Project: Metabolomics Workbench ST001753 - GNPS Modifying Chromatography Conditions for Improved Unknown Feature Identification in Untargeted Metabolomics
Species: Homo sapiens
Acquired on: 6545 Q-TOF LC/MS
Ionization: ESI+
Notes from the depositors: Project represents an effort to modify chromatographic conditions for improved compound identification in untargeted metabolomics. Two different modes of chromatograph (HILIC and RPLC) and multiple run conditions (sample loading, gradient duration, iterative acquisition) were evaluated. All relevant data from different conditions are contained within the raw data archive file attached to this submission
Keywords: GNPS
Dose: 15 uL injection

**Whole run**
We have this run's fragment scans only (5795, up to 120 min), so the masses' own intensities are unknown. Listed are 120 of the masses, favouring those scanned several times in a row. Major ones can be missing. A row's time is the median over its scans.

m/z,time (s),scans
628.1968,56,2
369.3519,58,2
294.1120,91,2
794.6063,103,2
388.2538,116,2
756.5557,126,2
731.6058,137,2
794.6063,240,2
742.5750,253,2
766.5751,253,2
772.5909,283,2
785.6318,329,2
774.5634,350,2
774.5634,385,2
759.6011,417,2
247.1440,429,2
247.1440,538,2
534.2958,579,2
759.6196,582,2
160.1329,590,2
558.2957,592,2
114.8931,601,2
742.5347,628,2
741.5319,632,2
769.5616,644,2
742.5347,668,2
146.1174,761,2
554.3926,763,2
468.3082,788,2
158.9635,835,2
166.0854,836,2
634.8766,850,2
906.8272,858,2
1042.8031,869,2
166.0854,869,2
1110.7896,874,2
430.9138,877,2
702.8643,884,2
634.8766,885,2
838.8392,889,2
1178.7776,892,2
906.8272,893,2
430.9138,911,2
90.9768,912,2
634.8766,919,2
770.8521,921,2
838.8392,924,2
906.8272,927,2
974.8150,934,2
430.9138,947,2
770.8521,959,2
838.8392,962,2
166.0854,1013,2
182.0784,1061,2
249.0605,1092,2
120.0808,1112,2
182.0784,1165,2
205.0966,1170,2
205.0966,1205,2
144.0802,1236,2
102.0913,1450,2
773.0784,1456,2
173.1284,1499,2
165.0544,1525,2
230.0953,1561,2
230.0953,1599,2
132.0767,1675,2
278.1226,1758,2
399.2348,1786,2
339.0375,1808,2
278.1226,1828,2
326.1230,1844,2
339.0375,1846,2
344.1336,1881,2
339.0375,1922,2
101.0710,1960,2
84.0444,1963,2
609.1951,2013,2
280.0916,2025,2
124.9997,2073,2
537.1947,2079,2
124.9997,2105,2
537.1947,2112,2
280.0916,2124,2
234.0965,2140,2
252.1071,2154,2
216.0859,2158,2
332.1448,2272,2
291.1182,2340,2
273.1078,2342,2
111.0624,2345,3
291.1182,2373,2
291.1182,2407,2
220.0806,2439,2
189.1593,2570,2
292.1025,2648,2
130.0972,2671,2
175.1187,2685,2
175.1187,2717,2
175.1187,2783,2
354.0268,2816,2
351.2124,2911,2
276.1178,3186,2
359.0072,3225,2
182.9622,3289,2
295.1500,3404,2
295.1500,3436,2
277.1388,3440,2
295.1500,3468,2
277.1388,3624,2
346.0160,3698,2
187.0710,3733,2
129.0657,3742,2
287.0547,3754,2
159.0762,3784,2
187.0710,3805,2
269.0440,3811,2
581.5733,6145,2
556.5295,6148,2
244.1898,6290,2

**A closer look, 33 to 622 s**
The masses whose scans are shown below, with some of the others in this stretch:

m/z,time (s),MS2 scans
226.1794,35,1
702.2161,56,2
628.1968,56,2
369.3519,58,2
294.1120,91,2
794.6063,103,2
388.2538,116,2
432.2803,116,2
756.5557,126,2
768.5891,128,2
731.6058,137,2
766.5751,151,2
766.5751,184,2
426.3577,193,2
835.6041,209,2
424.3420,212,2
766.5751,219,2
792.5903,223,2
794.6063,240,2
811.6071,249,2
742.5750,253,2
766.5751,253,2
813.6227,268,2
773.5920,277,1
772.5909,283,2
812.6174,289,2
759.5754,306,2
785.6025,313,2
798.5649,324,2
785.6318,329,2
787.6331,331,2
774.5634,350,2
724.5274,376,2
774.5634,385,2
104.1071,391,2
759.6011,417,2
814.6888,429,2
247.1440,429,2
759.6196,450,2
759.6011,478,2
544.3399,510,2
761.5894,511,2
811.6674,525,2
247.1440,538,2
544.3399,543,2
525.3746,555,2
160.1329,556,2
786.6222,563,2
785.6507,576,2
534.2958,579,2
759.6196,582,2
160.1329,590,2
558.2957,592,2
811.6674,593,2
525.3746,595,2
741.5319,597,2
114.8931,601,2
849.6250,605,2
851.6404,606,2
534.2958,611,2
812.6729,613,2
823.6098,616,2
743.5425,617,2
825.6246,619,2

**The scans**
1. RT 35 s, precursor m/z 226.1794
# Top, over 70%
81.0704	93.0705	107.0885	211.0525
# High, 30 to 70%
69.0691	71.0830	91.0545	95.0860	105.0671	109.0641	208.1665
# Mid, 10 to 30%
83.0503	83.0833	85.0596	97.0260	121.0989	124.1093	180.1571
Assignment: Tentative composition C13H24NO2+.

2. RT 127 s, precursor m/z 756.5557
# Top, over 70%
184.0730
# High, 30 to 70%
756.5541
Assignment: C42H79NO8P+; most likely C42H78NO8P as [M+H]+. No structure assigned. Likely class: Glycerophospholipids.
Fragment ions: 184.0730 = C5H15NO4P+ | 756.5541 = precursor

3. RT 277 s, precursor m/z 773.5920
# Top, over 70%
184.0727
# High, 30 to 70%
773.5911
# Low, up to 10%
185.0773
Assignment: Tentative composition C43H83NO8P+.

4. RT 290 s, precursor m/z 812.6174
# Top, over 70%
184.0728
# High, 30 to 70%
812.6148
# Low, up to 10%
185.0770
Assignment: C46H87NO8P+; most likely C46H86NO8P as [M+H]+. No structure assigned. Likely class: Glycerophospholipids.
Fragment ions: 184.0728 = C5H15NO4P+ | 812.6148 = precursor

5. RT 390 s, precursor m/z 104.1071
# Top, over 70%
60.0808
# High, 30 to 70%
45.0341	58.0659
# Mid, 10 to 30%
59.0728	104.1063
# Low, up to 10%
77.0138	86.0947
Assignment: [M]+ of C5H14NO; probably Choline, C[N+](C)(C)CCO or a near isomer.
Fragment ions: 45.0341 = C2H5O+ | 58.0659 = C3H8N+ | 60.0808 = C3H10N+ | 104.1063 = precursor
Possible structures for C5H14NO [M]+ (probability): Choline, C[N+](C)(C)CCO, p=0.48 | not listed, p=0.52

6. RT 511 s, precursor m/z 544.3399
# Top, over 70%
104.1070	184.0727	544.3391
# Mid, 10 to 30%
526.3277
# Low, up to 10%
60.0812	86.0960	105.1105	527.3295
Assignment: Tentatively the lipid LPC 20:4 (C28H50NO7P, [M+H]+).
Fragment ions: 86.0960 = C5H12N+ | 104.1070 = C5H14NO+ | 184.0727 = C5H15NO4P+ | 526.3277 = C28H49NO6P+ | 544.3391 = precursor

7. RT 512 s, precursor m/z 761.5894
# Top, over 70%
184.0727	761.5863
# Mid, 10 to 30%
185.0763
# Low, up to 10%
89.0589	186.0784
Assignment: Likely the lipid PC 34:1 (C42H82NO8P, [M+H]+). What was isolated is the M+1 isotope of that ion.

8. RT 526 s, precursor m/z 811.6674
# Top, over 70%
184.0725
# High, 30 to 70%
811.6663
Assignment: Tentatively the lipid SM 42:3;O2 (C47H91N2O6P, [M+H]+).
Fragment ions: 184.0725 = C5H15NO4P+ | 811.6663 = precursor

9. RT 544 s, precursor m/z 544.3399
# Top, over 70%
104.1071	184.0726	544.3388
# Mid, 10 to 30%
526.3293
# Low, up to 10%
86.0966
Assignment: Likely the lipid LPC 20:4 (C28H50NO7P, [M+H]+).
Fragment ions: 86.0966 = C5H12N+ | 104.1071 = C5H14NO+ | 184.0726 = C5H15NO4P+ | 526.3293 = C28H49NO6P+ | 544.3388 = precursor

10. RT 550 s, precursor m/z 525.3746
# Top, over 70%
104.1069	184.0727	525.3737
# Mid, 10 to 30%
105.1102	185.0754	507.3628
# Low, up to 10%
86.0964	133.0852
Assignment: Composition C26H55NO7P+; not identified further. What was isolated is the M+1 isotope of that ion.

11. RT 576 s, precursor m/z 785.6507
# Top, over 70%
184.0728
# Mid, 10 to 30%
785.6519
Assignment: Likely the lipid SM 40:2;O2 (C45H89N2O6P, [M+H]+).
Fragment ions: 184.0728 = C5H15NO4P+ | 785.6519 = precursor

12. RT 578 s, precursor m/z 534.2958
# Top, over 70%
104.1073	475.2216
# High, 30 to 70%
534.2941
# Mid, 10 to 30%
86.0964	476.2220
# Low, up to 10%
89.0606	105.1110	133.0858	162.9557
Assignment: Likely the lipid LPC 16:0 (C24H50NO7P, [M+K]+).
Fragment ions: 86.0964 = C5H12N+ | 104.1073 = C5H14NO+ | 162.9557 = C2H5KO4P+ | 475.2216 = C21H41KO7P+ | 534.2941 = precursor

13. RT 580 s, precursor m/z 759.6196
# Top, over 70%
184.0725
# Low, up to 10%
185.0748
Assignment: Likely the lipid SM 38:2;O2 (C43H85N2O6P, [M+H]+). What was isolated is the M+2 isotope of that ion.

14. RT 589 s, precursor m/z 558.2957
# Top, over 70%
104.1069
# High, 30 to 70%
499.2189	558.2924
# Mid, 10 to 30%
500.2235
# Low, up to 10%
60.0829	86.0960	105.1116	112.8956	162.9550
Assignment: Tentatively the lipid LPC 18:2 (C26H50NO7P, [M+K]+).
Fragment ions: 86.0960 = C5H12N+ | 104.1069 = C5H14NO+ | 162.9550 = C2H5KO4P+ | 499.2189 = C23H41KO7P+ | 558.2924 = precursor

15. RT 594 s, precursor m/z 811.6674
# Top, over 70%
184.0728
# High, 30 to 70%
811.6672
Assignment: C47H92N2O6P+; most likely C47H91N2O6P as [M+H]+. No structure assigned.
Fragment ions: 184.0728 = C5H15NO4P+ | 811.6672 = precursor

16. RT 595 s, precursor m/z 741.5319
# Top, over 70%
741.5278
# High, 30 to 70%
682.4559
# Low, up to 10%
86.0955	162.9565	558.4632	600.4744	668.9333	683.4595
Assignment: Precursor loses C3H9N to 682.4559. Low-mass fragments fit 86.0955 C5H12N+. Formula: undetermined. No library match.

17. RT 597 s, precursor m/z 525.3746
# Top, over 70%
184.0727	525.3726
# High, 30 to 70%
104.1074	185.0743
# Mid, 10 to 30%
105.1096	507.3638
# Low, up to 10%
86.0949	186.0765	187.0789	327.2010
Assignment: Composition C26H55NO7P+; not identified further. Likely class: Glycerophospholipids. What was isolated is the M+1 isotope of that ion.

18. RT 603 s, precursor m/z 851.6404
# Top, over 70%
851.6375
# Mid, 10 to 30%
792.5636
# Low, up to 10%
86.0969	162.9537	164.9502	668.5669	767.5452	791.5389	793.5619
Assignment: Precursor loses C3H9N to 792.5636. Low-mass fragments fit 86.0969 C5H12N+. Formula: undetermined. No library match.

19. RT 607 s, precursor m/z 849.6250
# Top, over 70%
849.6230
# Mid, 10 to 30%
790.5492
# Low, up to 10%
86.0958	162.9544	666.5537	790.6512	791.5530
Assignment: Precursor loses C3H9N to 790.5492. Low-mass fragments fit 86.0958 C5H12N+. Formula: undetermined. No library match.

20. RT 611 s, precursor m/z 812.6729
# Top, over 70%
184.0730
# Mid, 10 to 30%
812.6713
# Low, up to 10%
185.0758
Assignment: Lipid SM 42:3;O2 (C47H91N2O6P, [M+H]+); chains and positions are not fixed. What was isolated is the M+1 isotope of that ion.

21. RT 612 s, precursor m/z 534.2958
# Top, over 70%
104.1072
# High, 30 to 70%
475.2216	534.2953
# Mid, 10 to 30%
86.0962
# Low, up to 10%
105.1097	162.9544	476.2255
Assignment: Likely the lipid LPC 16:0 (C24H50NO7P, [M+K]+).
Fragment ions: 86.0962 = C5H12N+ | 104.1072 = C5H14NO+ | 475.2216 = C21H41KO7P+ | 534.2953 = precursor

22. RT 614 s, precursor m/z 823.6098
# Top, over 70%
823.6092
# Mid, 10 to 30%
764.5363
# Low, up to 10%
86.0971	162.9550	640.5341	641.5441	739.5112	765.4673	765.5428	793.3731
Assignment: Tentatively the lipid SM 40:2;O2 (C45H89N2O6P, [M+K]+). This ion alone may not settle the call.
Fragment ions: 86.0971 = C5H12N+ | 739.5112 = C39H77KN2O6P+ | 764.5363 = C42H80KNO6P+ | 823.6092 = precursor

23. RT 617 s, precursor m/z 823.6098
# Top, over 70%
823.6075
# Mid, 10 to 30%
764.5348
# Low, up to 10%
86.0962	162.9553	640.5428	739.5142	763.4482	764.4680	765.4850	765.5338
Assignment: Precursor loses C3H9N to 764.5348. Low-mass fragments fit 86.0962 C5H12N+. Formula: undetermined. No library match.

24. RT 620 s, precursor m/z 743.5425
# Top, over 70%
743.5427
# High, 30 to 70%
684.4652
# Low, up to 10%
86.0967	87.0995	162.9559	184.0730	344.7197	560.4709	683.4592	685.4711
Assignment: Tentatively the lipid PC 31:0 (C39H78NO8P, [M+Na]+). What was isolated is the M+1 isotope of that ion.

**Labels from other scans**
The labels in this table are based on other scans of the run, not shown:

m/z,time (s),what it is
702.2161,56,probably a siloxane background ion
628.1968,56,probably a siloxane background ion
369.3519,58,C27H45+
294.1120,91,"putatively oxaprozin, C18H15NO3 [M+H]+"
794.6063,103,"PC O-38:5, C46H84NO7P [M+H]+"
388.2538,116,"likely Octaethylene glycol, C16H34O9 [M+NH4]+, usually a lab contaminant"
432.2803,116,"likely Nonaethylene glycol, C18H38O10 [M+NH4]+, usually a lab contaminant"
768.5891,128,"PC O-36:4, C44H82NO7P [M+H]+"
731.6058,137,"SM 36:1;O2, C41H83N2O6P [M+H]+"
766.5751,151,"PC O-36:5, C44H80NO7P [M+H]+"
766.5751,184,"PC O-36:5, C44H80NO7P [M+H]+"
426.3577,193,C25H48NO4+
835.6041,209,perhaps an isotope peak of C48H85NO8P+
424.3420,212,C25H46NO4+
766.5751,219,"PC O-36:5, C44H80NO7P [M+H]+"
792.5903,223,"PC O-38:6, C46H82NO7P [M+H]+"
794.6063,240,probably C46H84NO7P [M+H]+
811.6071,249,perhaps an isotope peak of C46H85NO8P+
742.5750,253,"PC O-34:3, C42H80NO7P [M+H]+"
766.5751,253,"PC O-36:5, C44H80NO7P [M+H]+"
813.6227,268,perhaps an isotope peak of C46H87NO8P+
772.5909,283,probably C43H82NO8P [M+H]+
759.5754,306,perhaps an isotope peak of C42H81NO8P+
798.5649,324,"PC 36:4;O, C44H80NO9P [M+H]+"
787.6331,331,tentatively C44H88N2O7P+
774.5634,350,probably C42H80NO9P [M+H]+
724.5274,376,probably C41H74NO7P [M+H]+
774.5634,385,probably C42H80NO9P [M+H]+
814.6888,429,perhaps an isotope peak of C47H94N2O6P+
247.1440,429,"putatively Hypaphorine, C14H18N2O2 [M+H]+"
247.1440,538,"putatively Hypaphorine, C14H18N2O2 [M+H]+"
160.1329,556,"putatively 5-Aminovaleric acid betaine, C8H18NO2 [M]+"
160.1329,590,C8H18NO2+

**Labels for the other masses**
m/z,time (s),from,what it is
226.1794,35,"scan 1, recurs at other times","tentatively C13H24NO2+ (perhaps background, or a peak's tail)"
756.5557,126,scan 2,probably C42H78NO8P [M+H]+
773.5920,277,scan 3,perhaps an isotope peak of C43H83NO8P+
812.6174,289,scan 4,probably C46H86NO8P [M+H]+
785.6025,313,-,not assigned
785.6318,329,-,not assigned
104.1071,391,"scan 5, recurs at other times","likely Choline or an isomer, C5H14NO [M]+ (perhaps background, or a peak's tail)"
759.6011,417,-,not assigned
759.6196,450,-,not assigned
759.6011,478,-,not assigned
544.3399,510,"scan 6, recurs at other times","tentatively LPC 20:4, C28H50NO7P [M+H]+ (perhaps background, or a peak's tail)"
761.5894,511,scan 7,perhaps an isotope peak of C42H83NO8P+
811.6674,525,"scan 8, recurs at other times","tentatively SM 42:3;O2, C47H91N2O6P [M+H]+ (perhaps background, or a peak's tail)"
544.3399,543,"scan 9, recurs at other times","likely LPC 20:4, C28H50NO7P [M+H]+ (perhaps background, or a peak's tail)"
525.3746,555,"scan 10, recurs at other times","perhaps an isotope peak of C26H55NO7P+ (perhaps background, or a peak's tail)"
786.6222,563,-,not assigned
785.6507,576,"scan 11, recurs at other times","likely SM 40:2;O2, C45H89N2O6P [M+H]+ (perhaps background, or a peak's tail)"
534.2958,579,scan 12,"likely LPC 16:0, C24H50NO7P [M+K]+"
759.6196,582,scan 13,perhaps an isotope peak of C43H86N2O6P+
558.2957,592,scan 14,"tentatively LPC 18:2, C26H50NO7P [M+K]+"
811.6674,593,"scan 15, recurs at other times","probably C47H91N2O6P [M+H]+ (perhaps background, or a peak's tail)"
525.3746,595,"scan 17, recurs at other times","perhaps an isotope peak of C26H55NO7P+ (perhaps background, or a peak's tail)"
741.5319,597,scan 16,not assigned
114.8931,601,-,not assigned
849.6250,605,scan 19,not assigned
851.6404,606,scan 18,not assigned
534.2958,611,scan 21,"likely LPC 16:0, C24H50NO7P [M+K]+"
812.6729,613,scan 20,perhaps an isotope peak of C47H92N2O6P+
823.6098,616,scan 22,"tentatively SM 40:2;O2, C45H89N2O6P [M+K]+"
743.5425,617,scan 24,perhaps an isotope peak of C39H78NNaO8P+
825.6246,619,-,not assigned